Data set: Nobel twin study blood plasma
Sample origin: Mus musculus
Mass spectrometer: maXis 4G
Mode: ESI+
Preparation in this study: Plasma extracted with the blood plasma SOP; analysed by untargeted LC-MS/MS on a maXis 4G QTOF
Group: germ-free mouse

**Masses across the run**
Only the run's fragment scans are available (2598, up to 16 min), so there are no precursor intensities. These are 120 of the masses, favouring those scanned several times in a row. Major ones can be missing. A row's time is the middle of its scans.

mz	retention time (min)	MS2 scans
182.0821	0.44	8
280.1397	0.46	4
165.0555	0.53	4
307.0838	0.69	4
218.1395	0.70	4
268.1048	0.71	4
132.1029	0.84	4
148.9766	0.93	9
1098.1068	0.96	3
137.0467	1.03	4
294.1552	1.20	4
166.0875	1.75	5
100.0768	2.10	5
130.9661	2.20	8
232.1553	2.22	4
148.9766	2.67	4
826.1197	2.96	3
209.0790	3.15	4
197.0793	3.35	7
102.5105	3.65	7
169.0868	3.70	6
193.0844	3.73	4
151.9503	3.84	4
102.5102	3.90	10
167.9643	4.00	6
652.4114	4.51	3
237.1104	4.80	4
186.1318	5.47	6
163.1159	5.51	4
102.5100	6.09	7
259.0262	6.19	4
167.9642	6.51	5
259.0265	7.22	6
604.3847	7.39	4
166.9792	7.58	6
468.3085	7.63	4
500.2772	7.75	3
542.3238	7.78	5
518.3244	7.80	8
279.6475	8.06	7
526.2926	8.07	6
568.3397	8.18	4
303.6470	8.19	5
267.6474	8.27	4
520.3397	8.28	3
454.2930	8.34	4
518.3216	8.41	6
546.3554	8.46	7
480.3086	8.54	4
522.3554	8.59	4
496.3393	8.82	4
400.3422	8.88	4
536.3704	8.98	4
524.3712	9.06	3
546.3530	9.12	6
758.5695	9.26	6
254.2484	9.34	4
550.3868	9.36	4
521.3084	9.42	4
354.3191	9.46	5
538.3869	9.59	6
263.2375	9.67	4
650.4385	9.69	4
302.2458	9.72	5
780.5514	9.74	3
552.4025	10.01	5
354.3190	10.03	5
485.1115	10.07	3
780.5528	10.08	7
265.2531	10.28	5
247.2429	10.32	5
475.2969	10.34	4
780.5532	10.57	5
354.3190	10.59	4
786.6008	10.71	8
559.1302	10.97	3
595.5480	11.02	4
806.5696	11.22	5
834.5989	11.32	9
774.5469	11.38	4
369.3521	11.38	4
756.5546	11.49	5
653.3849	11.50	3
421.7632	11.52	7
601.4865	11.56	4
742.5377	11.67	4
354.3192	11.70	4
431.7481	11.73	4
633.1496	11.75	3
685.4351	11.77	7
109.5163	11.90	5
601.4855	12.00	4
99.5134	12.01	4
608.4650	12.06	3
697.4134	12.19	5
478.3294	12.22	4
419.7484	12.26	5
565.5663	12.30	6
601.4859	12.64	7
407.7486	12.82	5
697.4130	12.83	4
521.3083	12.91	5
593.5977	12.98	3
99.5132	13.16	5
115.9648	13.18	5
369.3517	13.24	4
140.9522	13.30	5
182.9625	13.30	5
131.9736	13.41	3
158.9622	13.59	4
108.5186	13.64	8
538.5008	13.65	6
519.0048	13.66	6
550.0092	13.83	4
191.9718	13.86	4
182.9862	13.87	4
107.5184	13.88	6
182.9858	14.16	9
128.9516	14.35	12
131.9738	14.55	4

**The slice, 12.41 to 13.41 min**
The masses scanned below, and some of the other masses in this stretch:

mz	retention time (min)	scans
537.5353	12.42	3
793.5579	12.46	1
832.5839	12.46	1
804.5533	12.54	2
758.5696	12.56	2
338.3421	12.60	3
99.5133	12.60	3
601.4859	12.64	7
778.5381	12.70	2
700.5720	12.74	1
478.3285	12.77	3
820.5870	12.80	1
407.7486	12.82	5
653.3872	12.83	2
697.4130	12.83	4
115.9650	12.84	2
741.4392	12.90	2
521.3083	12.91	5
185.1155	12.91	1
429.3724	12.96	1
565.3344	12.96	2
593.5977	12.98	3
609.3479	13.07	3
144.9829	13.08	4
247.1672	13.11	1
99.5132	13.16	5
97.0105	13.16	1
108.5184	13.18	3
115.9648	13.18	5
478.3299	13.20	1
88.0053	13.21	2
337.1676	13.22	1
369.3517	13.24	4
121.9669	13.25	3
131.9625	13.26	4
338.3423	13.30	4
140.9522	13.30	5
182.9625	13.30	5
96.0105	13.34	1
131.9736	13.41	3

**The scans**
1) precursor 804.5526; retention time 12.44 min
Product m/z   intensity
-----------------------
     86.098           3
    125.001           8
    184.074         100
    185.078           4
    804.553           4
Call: phosphatidylcholine; PC 38:7; C46H78NO8P; [M+H]+. Sum composition; the individual chains are not resolved.
Peak formulas, by exact mass: 804.553 = C46H79NO8P+ (precursor); 184.074 = C5H15NO4P+; 125.001 = C2H6O4P+

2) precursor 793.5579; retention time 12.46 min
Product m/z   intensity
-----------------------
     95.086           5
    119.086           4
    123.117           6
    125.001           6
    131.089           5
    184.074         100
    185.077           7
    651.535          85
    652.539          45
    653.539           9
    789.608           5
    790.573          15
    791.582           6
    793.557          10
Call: Tentative composition C45H79NO8P+. Likely class: Glycerophospholipids. What was isolated is the M+1 isotope of that ion.

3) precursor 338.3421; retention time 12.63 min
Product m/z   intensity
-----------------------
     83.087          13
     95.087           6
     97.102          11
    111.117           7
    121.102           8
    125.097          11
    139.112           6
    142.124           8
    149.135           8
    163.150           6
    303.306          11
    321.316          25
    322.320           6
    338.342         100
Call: Ion C22H44NO+, likely [M+H]+ of C22H43NO; structure open. Likely class: Fatty Acyls.
Peak formulas, by exact mass: 338.342 = C22H44NO+ (precursor); 321.316 = C22H41O+ loss of NH3; 303.306 = C22H39+ loss of H2O + NH3; 142.124 = C8H16NO+; 139.112 = C9H15O+; 125.097 = C8H13O+; 121.102 = C9H13+; 111.117 = C8H15+; 97.102 = C7H13+; 95.087 = C7H11+; 83.087 = C6H11+

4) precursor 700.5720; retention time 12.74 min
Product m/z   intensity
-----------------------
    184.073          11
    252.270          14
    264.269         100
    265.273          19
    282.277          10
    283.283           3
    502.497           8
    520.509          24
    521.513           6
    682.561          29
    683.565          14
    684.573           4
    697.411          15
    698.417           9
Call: The fragments point to hexosylceramide: HexCer 18:1;O2/16:0, C40H77NO8, [M+H]+. Double-bond positions are not determined.
Peak formulas, by exact mass: 682.561 = C40H76NO7+ loss of H2O; 520.509 = C34H66NO2+; 264.269 = C18H34N+; 252.270 = C17H34N+

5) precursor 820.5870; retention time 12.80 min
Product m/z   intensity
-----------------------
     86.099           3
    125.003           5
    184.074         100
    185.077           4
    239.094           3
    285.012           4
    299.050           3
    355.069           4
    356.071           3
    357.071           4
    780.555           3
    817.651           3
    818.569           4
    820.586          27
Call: The ion is C47H83NO8P+.
Peak formulas, by exact mass: 820.586 = C47H83NO8P+ (precursor); 184.074 = C5H15NO4P+

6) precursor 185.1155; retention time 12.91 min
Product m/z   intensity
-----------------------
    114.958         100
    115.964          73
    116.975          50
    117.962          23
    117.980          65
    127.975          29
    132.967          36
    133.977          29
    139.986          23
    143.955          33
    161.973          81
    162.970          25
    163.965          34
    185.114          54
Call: Reads as inorganic or metal-containing ion. This scan alone may not settle the call.

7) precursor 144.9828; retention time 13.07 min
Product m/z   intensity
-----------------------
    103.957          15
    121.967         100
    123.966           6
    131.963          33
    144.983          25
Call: Tentative composition C5H2N2NaS+. This scan alone may not settle the call. Some main peaks are unassigned, so the spectrum may be mixed.

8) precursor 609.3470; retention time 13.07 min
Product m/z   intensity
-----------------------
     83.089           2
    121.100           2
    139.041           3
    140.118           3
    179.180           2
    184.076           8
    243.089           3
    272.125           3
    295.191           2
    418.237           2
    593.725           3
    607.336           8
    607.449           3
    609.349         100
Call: No confident formula. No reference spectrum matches.

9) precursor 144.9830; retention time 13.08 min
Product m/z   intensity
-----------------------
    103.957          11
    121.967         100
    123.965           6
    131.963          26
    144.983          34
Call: Tentative composition C5H2N2NaS+. This scan alone may not settle the call. Some main peaks are unassigned, so the spectrum may be mixed.

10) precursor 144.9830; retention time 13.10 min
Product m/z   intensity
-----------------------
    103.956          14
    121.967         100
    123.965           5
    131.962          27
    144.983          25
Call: Tentative composition C5H2N2NaS+. This scan alone may not settle the call. Some main peaks are unassigned, so the spectrum may be mixed.

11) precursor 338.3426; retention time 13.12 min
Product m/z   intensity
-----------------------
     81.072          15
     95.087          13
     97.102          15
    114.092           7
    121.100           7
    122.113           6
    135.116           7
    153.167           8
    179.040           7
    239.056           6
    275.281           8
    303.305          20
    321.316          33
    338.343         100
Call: Likely the lipid FA 22:1 amide (C22H43NO, [M+H]+).

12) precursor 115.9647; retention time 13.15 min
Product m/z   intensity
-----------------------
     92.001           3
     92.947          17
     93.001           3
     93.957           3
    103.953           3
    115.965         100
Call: Reads as inorganic or metal-containing ion.

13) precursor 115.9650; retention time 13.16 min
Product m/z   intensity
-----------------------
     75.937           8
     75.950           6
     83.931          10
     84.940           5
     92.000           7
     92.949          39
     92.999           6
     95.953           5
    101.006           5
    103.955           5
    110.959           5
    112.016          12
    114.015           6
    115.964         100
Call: Reads as inorganic or metal-containing ion.

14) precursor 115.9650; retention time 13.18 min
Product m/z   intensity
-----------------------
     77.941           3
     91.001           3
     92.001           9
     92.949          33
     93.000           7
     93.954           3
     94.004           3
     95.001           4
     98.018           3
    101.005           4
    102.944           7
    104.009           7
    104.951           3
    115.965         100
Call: Reads as inorganic or metal-containing ion.

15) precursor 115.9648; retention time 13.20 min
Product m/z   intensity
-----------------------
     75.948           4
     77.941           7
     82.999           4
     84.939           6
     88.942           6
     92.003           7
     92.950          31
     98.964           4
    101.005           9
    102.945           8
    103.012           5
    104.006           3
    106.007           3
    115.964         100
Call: Reads as inorganic or metal-containing ion.

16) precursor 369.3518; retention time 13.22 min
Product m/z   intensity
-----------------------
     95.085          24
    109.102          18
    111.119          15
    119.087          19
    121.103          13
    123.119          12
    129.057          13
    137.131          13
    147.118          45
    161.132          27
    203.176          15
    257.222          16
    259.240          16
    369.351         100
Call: Tentatively Cholesterol, CC(C)CCCC(C)C1CCC2C3CC=C4CC(O)CCC4(C)C3CCC12C or a related isomer (C27H46O, [M+H-H2O]+).

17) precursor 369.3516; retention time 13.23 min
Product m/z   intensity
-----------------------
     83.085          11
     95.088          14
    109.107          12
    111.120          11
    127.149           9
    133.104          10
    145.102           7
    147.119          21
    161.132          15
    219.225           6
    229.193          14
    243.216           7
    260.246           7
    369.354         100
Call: Tentative composition C27H45+.

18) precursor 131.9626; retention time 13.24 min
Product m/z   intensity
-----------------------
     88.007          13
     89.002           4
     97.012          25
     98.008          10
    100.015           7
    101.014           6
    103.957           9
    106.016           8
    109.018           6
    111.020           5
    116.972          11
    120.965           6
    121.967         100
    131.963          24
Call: Reads as inorganic or metal-containing ion. This scan alone may not settle the call.

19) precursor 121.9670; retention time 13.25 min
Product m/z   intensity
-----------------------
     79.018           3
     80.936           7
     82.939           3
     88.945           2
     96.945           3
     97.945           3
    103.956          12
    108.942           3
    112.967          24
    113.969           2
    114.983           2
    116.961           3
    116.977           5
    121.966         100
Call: Reads as inorganic or metal-containing ion.

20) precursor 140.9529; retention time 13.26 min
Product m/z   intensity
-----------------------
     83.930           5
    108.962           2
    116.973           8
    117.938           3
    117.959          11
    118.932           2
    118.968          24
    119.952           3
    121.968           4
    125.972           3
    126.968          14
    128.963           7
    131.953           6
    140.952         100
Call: Reads as inorganic or metal-containing ion.

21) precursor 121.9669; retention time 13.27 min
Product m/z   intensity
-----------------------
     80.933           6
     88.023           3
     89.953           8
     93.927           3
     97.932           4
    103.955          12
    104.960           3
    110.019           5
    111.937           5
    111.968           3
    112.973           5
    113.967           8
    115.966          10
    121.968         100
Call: Reads as inorganic or metal-containing ion.

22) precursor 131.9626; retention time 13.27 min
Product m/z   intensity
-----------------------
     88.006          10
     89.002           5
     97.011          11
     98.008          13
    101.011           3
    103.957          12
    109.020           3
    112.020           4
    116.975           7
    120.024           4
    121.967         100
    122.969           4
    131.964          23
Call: Reads as inorganic or metal-containing ion. This scan alone may not settle the call.

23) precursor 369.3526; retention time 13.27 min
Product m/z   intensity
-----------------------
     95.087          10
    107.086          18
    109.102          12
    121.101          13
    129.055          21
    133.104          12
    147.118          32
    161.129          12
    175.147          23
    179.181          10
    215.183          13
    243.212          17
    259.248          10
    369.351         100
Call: Tentative composition C27H45+.

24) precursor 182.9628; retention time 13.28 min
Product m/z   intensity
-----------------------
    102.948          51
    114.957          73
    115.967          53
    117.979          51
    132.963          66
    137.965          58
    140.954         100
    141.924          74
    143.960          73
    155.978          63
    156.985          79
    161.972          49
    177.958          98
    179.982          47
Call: Reads as inorganic or metal-containing ion. This scan alone may not settle the call.

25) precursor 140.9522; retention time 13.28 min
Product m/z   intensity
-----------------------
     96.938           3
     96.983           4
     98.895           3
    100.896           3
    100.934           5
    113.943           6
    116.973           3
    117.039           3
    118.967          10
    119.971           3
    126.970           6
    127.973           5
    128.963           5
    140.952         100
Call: Reads as inorganic or metal-containing ion.

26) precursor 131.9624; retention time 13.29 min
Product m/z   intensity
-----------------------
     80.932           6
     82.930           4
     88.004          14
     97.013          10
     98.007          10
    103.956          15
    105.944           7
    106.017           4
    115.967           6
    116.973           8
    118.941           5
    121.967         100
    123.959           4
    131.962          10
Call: Reads as inorganic or metal-containing ion.

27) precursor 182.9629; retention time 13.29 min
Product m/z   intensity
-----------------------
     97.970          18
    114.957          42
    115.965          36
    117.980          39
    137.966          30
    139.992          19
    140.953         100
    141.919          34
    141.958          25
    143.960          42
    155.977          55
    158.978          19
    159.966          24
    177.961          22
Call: Reads as inorganic or metal-containing ion.

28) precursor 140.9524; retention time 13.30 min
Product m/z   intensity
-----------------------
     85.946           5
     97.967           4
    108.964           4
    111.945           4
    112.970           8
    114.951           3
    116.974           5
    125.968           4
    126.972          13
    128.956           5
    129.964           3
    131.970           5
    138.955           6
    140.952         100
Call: Reads as inorganic or metal-containing ion.

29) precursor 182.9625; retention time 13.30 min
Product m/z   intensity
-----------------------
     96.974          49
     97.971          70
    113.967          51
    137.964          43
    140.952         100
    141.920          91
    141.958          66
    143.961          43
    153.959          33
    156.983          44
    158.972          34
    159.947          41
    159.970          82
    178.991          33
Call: Reads as inorganic or metal-containing ion.

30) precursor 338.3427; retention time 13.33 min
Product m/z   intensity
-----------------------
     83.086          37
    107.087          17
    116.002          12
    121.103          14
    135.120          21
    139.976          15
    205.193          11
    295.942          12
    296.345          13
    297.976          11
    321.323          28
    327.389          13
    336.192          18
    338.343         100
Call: Tentative composition C22H44NO+.

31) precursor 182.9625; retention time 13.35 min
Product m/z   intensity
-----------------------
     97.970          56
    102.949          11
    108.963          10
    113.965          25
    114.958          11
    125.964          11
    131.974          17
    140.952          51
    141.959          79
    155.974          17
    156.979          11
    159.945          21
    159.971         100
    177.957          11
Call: Reads as inorganic or metal-containing ion.

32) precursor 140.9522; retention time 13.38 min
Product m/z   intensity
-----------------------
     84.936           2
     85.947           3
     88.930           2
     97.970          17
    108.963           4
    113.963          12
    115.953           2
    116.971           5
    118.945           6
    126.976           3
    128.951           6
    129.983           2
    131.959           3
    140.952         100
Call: Reads as inorganic or metal-containing ion.

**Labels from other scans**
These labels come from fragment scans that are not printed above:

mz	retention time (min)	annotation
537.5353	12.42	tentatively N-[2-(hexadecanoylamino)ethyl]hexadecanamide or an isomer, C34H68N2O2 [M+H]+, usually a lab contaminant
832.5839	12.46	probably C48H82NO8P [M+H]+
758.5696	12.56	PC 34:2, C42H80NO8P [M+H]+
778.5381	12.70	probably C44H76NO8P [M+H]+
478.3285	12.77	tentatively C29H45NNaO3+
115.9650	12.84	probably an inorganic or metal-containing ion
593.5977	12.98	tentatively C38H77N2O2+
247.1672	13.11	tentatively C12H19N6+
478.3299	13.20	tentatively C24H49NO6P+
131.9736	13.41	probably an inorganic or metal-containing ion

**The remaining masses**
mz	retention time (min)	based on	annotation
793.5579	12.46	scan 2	perhaps an isotope peak of C45H79NO8P+
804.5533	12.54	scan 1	PC 38:7, C46H78NO8P [M+H]+
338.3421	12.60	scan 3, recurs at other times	probably C22H43NO [M+H]+ (perhaps background, or a peak's tail)
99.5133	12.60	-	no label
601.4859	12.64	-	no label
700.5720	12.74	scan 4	HexCer 18:1;O2/16:0, C40H77NO8 [M+H]+
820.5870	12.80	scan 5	C47H83NO8P+
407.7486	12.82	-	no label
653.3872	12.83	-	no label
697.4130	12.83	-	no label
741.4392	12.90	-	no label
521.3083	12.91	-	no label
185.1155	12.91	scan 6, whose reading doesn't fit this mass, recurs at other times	no label (perhaps background, or a peak's tail)
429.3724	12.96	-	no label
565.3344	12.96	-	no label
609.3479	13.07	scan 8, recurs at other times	no label (perhaps background, or a peak's tail)
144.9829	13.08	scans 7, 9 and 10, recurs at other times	tentatively C5H2N2NaS+ (the spectrum may be mixed) (perhaps background, or a peak's tail)
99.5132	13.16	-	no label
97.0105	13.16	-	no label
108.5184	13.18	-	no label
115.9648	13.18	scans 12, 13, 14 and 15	probably an inorganic or metal-containing ion
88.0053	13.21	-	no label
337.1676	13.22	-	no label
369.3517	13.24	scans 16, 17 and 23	tentatively Cholesterol or an isomer, C27H46O [M+H-H2O]+
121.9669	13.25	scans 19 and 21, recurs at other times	probably an inorganic or metal-containing ion (perhaps background, or a peak's tail)
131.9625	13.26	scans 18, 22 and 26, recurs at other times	probably an inorganic or metal-containing ion (perhaps background, or a peak's tail)
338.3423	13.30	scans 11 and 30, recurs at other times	likely FA 22:1 amide, C22H43NO [M+H]+, usually a lab contaminant (perhaps background, or a peak's tail)
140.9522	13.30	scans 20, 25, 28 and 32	probably an inorganic or metal-containing ion
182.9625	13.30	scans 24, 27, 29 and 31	probably an inorganic or metal-containing ion
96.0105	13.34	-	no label